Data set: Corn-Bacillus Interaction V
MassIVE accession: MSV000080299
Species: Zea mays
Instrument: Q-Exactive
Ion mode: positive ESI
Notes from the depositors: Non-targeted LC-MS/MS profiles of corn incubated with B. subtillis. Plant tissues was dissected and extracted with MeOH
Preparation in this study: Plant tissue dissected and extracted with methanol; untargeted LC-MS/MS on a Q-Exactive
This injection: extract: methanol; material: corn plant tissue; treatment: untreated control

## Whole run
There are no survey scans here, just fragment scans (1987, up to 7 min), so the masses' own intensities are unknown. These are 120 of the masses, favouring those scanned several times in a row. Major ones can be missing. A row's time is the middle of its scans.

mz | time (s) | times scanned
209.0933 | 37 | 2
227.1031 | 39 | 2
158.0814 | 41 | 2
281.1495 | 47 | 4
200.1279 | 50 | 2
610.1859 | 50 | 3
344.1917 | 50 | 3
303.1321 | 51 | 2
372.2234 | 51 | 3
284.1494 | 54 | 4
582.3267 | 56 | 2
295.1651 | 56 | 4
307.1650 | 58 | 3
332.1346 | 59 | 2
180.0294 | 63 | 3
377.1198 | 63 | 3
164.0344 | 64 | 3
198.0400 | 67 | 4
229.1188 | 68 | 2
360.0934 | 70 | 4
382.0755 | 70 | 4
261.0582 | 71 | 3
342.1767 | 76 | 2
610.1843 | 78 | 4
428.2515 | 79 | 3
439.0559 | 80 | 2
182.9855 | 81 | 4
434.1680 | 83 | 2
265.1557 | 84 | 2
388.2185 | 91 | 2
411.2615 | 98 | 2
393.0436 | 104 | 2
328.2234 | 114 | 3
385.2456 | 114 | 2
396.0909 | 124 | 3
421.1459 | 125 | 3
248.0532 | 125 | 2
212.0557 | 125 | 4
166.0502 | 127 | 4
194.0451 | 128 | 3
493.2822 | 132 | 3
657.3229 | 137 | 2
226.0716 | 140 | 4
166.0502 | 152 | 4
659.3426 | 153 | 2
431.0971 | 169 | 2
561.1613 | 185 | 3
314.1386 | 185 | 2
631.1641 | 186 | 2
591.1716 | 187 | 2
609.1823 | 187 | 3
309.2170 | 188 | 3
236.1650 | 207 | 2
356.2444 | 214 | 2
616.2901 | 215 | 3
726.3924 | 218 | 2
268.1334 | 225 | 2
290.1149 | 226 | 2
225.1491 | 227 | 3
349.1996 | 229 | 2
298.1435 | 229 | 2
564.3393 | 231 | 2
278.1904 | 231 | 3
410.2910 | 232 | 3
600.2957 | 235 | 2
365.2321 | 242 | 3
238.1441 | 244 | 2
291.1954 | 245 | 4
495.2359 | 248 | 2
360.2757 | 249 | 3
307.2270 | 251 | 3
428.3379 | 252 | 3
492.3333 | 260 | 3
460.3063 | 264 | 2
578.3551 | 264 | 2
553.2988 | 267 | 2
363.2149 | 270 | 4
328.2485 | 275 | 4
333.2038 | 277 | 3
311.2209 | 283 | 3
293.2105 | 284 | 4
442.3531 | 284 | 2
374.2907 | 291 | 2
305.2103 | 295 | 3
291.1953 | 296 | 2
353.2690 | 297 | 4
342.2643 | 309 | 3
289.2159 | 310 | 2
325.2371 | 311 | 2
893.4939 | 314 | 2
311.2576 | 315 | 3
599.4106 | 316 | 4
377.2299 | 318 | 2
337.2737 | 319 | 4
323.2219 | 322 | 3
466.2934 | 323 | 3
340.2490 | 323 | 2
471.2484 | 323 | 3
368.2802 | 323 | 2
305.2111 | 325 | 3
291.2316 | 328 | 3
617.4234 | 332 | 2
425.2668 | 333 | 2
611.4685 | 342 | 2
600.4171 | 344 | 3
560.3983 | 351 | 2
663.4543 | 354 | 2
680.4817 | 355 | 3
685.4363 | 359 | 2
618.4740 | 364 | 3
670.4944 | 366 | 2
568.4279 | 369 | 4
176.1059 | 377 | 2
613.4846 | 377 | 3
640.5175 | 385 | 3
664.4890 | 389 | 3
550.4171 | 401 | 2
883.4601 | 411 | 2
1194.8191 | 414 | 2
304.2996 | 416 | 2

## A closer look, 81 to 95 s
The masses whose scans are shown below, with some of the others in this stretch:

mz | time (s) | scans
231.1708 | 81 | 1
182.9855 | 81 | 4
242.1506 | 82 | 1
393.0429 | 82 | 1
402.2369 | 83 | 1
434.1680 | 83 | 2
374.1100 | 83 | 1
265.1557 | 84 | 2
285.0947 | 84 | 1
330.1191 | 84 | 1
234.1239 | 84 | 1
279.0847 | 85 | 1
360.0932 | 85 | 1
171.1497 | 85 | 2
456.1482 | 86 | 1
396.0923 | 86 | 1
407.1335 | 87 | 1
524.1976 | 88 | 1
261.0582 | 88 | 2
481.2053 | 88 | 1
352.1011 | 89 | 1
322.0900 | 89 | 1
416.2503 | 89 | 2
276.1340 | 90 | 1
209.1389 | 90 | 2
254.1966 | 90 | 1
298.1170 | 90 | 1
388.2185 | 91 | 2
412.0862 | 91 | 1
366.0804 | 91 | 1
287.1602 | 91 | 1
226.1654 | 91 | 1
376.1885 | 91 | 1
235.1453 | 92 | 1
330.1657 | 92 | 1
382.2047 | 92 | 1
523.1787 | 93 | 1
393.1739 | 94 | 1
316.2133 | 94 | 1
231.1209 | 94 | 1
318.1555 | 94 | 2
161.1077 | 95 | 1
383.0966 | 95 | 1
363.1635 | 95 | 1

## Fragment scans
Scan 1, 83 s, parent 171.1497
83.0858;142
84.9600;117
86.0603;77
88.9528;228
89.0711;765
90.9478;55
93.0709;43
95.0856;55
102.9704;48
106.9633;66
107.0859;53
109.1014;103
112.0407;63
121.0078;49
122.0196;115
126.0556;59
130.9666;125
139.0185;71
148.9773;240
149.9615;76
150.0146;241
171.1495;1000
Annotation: Likely formula C9H18N2O ([M+H]+, ion C9H19N2O+). This scan alone may not settle the call. Confidence 0.76.
Peak formulas, by exact mass: 171.1495 C9H19N2O+ precursor | 109.1014 C8H13+ | 107.0859 C8H11+ | 95.0856 C7H11+ | 93.0709 C7H9+ | 89.0711 C3H9N2O+ | 86.0603 C4H8NO+ | 83.0858 C6H11+

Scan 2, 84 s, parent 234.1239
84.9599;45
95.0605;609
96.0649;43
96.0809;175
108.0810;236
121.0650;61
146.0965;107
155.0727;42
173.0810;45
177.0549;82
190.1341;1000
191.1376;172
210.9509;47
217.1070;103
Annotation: Ion formula probably C12H16N3O2+. Confidence 0.65.
Candidates for C12H15N3O2 [M+H]+, with the chance of each: Cc1ccc(C)n1C(Cc1cnc[nH]1)C(=O)O, p=41% | Cc1cc(C(=O)O)c(C)n1CCc1cnc[nH]1, p=9% | something else, p=50%
Peak formulas, by exact mass: 190.1341 C11H16N3+ | 146.0965 C10H12N+ | 121.0650 C8H9O+ | 108.0810 C7H10N+ | 96.0809 C6H10N+ | 95.0605 C5H7N2+

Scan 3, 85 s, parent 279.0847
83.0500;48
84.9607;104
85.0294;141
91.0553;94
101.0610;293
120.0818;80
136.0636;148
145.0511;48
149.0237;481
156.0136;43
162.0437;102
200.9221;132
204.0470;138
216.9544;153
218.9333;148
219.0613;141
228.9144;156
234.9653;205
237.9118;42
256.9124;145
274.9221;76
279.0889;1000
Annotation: Low-mass fragments fit 120.0818 C8H10N+, 85.0294 C4H5O2+, 83.0500 C5H7O+. Commonly read as 120.0818 (phenylalanine immonium), though other structures fit. No formula scored well. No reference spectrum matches.

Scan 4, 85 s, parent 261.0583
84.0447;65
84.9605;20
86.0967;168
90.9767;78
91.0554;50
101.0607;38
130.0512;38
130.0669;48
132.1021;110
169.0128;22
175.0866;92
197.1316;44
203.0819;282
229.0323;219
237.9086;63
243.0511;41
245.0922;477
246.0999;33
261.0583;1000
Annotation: Losses from the precursor: CH4O to 229.0323. Low-mass fragments fit 101.0607 C5H9O2+, 84.0447 C4H6NO+. No formula scored well. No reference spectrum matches.

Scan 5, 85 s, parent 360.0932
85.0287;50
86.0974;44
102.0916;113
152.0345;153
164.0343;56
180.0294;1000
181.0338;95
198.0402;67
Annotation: [M+H]+ of C14H17NO10; a weak lead is TRIBOA-glucoside, O=C1C(OC2OC(CO)C(O)C(O)C2O)Oc2cc(O)ccc2N1O or something close to it. Confidence 0.52.
Peak formulas, by exact mass: 198.0402 C8H8NO5+ | 180.0294 C8H6NO4+ | 164.0343 C8H6NO3+ | 152.0345 C7H6NO3+ | 102.0916 C5H12NO+ | 86.0974 C5H12N+ | 85.0287 C4H5O2+

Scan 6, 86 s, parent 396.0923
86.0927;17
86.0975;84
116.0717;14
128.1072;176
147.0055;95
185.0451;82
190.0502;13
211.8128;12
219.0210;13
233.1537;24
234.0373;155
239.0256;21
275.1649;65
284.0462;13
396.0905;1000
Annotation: Low-mass fragments fit 116.0717 C5H10NO2+. No formula scored well. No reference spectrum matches.

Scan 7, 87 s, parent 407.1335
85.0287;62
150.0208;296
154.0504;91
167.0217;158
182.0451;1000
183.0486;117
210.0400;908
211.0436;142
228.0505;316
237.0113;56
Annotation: Low-mass fragments fit 154.0504 C7H8NO3+, 85.0287 C4H5O2+. Candidate ion formulas, none certain: C14H24N4O8P+ 0.13. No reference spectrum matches.

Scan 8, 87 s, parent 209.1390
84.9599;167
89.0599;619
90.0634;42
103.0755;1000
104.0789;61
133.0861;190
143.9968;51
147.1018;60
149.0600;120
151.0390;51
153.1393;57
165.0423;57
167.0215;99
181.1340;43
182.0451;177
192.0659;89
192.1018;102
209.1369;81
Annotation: [M+H]+ of C9H20O5; best candidate, uncertain: COCCOCCOCCOCCO. Confidence 0.68. Likely class: Organooxygen compounds.
Candidates for C9H20O5 [M+H]+, with the chance of each: COCCOCCOCCOCCO, p=68% | something else, p=32%
Peak formulas, by exact mass: 209.1369 C9H21O5+ precursor | 147.1018 C7H15O3+ | 133.0861 C6H13O3+ | 103.0755 C5H11O2+ | 89.0599 C4H9O2+

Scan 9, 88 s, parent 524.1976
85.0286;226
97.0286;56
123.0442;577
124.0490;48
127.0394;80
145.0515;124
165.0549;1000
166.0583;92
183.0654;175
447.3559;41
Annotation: Likely formula C21H30O14 ([M+NH4]+, ion C21H34NO14+). Confidence 0.99. Likely class: Organooxygen compounds.
Candidates for C21H30O14 [M+NH4]+, with the chance of each: Perseitol Heptaacetate, CC(=O)OCC(OC(C)=O)C(OC(C)=O)C(OC(C)=O)C(OC(C)=O)C(COC(C)=O)OC(C)=O, p=14% | something else, p=86%
Peak formulas, by exact mass: 183.0654 C9H11O4+ | 165.0549 C9H9O3+ | 127.0394 C6H7O3+ | 123.0442 C7H7O2+ | 97.0286 C5H5O2+ | 85.0286 C4H5O2+

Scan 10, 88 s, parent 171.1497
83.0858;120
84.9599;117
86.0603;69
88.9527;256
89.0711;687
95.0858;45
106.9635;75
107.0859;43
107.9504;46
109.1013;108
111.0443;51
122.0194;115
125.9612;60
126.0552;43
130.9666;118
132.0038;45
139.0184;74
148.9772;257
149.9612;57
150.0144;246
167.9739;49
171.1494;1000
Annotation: Ion formula probably C9H19N2O+. This spectrum alone may not be enough to confirm it.

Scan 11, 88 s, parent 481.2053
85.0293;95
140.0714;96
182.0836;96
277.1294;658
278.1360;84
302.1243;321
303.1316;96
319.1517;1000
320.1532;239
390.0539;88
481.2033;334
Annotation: Losses from the precursor: C6H10O5 to 319.1517. Low-mass fragments fit 140.0714 C7H10NO2+, 85.0293 C4H5O2+. No formula scored well. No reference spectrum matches.

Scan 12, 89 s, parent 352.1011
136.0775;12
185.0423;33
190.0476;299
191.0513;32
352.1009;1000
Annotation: Likely formula C14H19NO8 ([M+Na]+, ion C14H19NNaO8+). Confidence 0.71.
Candidates for C14H19NO8 [M+Na]+, with the chance of each: Lithospermoside, N#CC=C1C=CC(O)C(O)C1OC1OC(CO)C(O)C(O)C1O, p=10% | something else, p=90%
Peak formulas, by exact mass: 352.1009 C14H19NNaO8+ precursor | 190.0476 C8H9NNaO3+ | 185.0423 C6H10NaO5+

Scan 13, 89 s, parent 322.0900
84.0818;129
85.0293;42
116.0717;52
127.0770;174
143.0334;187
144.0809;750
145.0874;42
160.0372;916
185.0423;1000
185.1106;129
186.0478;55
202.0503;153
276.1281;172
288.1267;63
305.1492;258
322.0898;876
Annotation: Likely formula C13H17NO7 ([M+Na]+, ion C13H17NNaO7+). This scan alone may not settle the call. Confidence 0.88.
Candidates for C13H17NO7 [M+Na]+, with the chance of each: anthraniloyl-O-glucose, Nc1ccccc1C(=O)OC1OC(CO)C(O)C(O)C1O, p=29% | O=C(O)c1ccccc1NC1OC(CO)C(O)C(O)C1O, p=6% | something else, p=65%
Peak formulas, by exact mass: 322.0898 C13H17NNaO7+ precursor | 202.0503 C11H8NO3+ | 185.0423 C6H10NaO5+ | 160.0372 C7H7NNaO2+ | 144.0809 C10H10N+ | 143.0334 C6H7O4+ | 116.0717 C5H10NO2+ | 85.0293 C4H5O2+ | 84.0818 C5H10N+

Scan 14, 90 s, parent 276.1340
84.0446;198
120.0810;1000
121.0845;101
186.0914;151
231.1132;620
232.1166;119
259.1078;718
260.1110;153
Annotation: The ion is C14H18N3O3+. Confidence 1.00. Likely class: Carboxylic acids and derivatives.
Peak formulas, by exact mass: 259.1078 C14H15N2O3+ | 231.1132 C13H15N2O2+ | 186.0914 C12H12NO+ | 120.0810 C8H10N+ | 84.0446 C4H6NO+

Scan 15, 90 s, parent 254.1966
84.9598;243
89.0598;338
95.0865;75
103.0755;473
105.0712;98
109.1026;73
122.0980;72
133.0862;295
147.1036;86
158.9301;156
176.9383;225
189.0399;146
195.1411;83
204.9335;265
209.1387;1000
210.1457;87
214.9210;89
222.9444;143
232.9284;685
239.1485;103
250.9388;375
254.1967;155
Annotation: Ion formula probably C11H28NO5+. This scan alone may not settle the call. Some main peaks are unassigned, so the spectrum may be mixed.

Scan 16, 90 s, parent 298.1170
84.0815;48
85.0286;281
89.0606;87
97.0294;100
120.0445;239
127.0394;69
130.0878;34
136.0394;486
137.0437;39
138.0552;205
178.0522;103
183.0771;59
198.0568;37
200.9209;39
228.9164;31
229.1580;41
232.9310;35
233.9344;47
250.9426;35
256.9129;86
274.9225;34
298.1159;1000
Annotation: The ion is C14H17N3NaO3+. Confidence 0.98. Likely class: Carboxylic acids and derivatives. Another ion of the same compound would help confirm this.
Peak formulas, by exact mass: 298.1159 C14H17N3NaO3+ precursor | 183.0771 C8H11N2O3+ | 138.0552 C7H8NO2+ | 136.0394 C7H6NO2+ | 127.0394 C6H7O3+ | 120.0445 C7H6NO+ | 97.0294 C5H5O2+ | 85.0286 C4H5O2+ | 84.0815 C5H10N+

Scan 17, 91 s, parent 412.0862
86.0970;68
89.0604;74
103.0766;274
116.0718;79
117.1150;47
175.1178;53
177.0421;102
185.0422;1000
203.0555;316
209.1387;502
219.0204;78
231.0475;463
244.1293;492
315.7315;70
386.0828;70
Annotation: Low-mass fragments fit 89.0604 C4H9O2+, 86.0970 C5H12N+. No formula scored well. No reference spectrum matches.

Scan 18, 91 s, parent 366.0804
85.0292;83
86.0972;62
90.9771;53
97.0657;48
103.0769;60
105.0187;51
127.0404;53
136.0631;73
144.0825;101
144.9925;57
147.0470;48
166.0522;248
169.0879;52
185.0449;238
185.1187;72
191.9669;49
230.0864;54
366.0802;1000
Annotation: Likely formula C14H17NO9 ([M+Na]+, ion C14H17NNaO9+). This scan alone may not settle the call. Confidence 0.78.
Peak formulas, by exact mass: 366.0802 C14H17NNaO9+ precursor | 185.0449 C8H9O5+ | 169.0879 C12H11N+• | 127.0404 C7H6NNa+• | 105.0187 C3H5O4+ | 97.0657 C6H9O+ | 86.0972 C5H12N+ | 85.0292 C4H5O2+

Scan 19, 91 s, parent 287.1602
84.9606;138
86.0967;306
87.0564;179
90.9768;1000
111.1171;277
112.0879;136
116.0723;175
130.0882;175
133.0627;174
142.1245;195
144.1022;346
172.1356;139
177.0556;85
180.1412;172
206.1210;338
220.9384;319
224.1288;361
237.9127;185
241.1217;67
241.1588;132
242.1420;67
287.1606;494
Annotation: Ion formula probably C13H23N2O5+. This spectrum alone may not be enough to confirm it. Some main peaks are unassigned, so the spectrum may be mixed.

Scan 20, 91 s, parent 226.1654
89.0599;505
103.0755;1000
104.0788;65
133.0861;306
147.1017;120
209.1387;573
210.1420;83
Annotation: Comes out with scan 8, and together they fit one molecule, C9H20O5, as [M+H]+ there and [M+NH4]+ here. Likely COCCOCCOCCOCCO (C9H20O5, [M+NH4]+). Confidence 0.81. Likely class: Organooxygen compounds.
Candidates for C9H20O5 [M+NH4]+, with the chance of each: COCCOCCOCCOCCO, p=81% | something else, p=19%
Peak formulas, by exact mass: 209.1387 C9H21O5+ | 147.1017 C7H15O3+ from *CCOCCOCCOC | 133.0861 C6H13O3+ | 103.0755 C5H11O2+ from *CCOCCOC | 89.0599 C4H9O2+

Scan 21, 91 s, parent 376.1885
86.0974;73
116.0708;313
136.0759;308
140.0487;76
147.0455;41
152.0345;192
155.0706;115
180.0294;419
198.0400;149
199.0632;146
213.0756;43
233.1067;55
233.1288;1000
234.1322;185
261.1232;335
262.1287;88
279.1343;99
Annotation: [M+H]+ of C19H25N3O5; a weak lead is Pro-Tyr-Pro, O=C(NC(Cc1ccc(O)cc1)C(=O)N1CCCC1C(=O)O)C1CCCN1 or something close to it. Confidence 0.51.
Candidates for C19H25N3O5 [M+H]+, with the chance of each: Pro-Tyr-Pro, O=C(NC(Cc1ccc(O)cc1)C(=O)N1CCCC1C(=O)O)C1CCCN1, p=35% | Tyr-Pro-Pro, NC(Cc1ccc(O)cc1)C(=O)N1CCCC1C(=O)N1CCCC1C(=O)O, p=15% | something else, p=50%
Peak formulas, by exact mass: 279.1343 C14H19N2O4+ | 261.1232 C14H17N2O3+ | 233.1288 C13H17N2O2+ | 233.1067 C16H13N2+ | 213.0756 C10H13O5+ | 199.0632 C12H9NO2+• | 198.0400 C8H8NO5+ | 180.0294 C8H6NO4+ | 155.0706 C8H11O3+ | 152.0345 C7H6NO3+ | 140.0487 C10H6N+ | 136.0759 C8H10NO+ | 116.0708 C5H10NO2+ | 86.0974 C5H12N+

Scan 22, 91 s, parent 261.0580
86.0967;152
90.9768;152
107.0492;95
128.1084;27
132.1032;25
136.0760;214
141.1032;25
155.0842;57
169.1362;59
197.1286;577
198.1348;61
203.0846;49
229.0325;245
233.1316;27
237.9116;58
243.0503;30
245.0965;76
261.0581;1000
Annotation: Losses from the precursor: CH4O to 229.0325. No formula scored well. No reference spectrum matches.

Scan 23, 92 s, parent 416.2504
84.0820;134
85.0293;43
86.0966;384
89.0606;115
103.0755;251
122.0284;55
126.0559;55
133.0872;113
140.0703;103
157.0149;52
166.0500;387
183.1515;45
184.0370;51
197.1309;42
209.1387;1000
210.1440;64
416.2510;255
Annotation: Low-mass fragments fit 126.0559 C6H8NO2+, 89.0606 C4H9O2+, 86.0966 C5H12N+. Commonly read as 86.0966 (leucine or isoleucine immonium), though other structures fit. No formula scored well. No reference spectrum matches.

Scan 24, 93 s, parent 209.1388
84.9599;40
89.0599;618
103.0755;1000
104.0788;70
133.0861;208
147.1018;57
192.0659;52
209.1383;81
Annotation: Appears at about the same time as scan 20, and the two masses fit one molecule, C9H20O5, as [M+NH4]+ there and [M+H]+ here. Likely COCCOCCOCCOCCO (C9H20O5, [M+H]+). Confidence 0.82. Likely class: Organooxygen compounds.
Candidates for C9H20O5 [M+H]+, with the chance of each: COCCOCCOCCOCCO, p=82% | something else, p=18%
Peak formulas, by exact mass: 209.1383 C9H21O5+ precursor | 147.1018 C7H15O3+ from *CCOCCOCCOC | 133.0861 C6H13O3+ | 103.0755 C5H11O2+ from *CCOCCOC | 89.0599 C4H9O2+

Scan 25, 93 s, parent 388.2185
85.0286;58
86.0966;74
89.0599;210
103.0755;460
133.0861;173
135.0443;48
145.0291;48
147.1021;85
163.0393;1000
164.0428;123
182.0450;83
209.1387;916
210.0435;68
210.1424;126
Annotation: Likely formula C15H30O10 ([M+NH4]+, ion C15H34NO10+). Confidence 0.99. Likely class: Organooxygen compounds.
Candidates for C15H30O10 [M+NH4]+, with the chance of each: COCCOCCOCCOCCOC1OC(CO)C(O)C(O)C1O (in silico), p=22% | something else, p=78%
Peak formulas, by exact mass: 209.1387 C9H21O5+ | 182.0450 C8H8NO4+ | 163.0393 C9H7O3+ | 147.1021 C7H15O3+ | 145.0291 C9H5O2+ | 135.0443 C8H7O2+ | 133.0861 C6H13O3+ | 103.0755 C5H11O2+ | 89.0599 C4H9O2+ | 85.0286 C4H5O2+

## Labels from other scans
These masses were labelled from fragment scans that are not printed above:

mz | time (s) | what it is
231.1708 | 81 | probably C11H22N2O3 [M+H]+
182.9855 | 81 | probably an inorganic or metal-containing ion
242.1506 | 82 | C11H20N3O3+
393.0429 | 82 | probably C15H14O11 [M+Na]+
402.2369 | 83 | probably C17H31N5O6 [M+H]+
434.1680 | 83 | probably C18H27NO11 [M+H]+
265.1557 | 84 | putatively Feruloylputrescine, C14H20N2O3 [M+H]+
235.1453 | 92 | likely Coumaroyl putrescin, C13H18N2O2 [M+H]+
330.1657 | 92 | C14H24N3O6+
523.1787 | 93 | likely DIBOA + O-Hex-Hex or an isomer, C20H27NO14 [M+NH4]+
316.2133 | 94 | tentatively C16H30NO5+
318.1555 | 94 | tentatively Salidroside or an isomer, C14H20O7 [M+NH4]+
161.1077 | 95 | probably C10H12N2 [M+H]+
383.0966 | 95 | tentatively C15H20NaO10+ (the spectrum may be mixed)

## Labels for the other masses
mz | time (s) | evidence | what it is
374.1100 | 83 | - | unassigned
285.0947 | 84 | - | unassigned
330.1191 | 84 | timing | probably [M+H]+ of the molecule that gives 352.1011 (C14H19NO8)
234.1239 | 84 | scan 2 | tentatively C12H16N3O2+
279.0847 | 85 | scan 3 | unassigned
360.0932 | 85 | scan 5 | tentatively TRIBOA-glucoside or an isomer, C14H17NO10 [M+H]+
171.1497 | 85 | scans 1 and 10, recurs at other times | probably C9H18N2O [M+H]+ (perhaps background, or a peak's tail)
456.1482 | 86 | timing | probably [M+Na]+ of the molecule that gives 434.1680 (C18H27NO11)
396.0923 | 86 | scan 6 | unassigned
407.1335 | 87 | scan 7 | unassigned
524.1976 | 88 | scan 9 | probably C21H30O14 [M+NH4]+
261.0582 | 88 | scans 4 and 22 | unassigned
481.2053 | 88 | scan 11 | unassigned
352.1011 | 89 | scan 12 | probably C14H19NO8 [M+Na]+
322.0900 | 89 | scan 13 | probably C13H17NO7 [M+Na]+
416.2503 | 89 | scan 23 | unassigned
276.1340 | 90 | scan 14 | C14H18N3O3+
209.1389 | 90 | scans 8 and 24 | likely COCCOCCOCCOCCO, C9H20O5 [M+H]+, usually a lab contaminant
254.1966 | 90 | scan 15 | tentatively C11H28NO5+ (the spectrum may be mixed)
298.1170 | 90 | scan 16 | probably C14H17N3NaO3+
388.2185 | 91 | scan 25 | probably C15H30O10 [M+NH4]+
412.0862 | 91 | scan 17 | unassigned
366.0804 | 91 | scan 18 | probably C14H17NO9 [M+Na]+
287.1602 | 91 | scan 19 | tentatively C13H23N2O5+ (the spectrum may be mixed)
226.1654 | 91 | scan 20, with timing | probably [M+NH4]+ of the molecule that gives 209.1389 (likely COCCOCCOCCOCCO), usually a lab contaminant
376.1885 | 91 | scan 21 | tentatively Pro-Tyr-Pro or an isomer, C19H25N3O5 [M+H]+
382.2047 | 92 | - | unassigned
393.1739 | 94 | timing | probably [M+Na]+ of the molecule that gives 388.2185 (C15H30O10)
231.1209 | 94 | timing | probably [M+Na]+ of the molecule that gives 209.1389 (likely COCCOCCOCCOCCO), usually a lab contaminant
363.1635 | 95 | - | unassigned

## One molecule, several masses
- At 83 s, 2 masses probably come from one molecule, C18H27NO11: 434.1680 [M+H]+ and 456.1482 [M+Na]+.
- At 89 s, 2 masses probably come from one molecule, C14H19NO8: 352.1011 [M+Na]+ and 330.1191 [M+H]+.
- At 90 s, 3 masses probably come from one molecule, likely COCCOCCOCCOCCO (C9H20O5), usually a lab contaminant: 209.1389 [M+H]+, 231.1209 [M+Na]+ and 226.1654 [M+NH4]+.
- At 91 s, 2 masses probably come from one molecule, C15H30O10: 388.2185 [M+NH4]+ and 393.1739 [M+Na]+.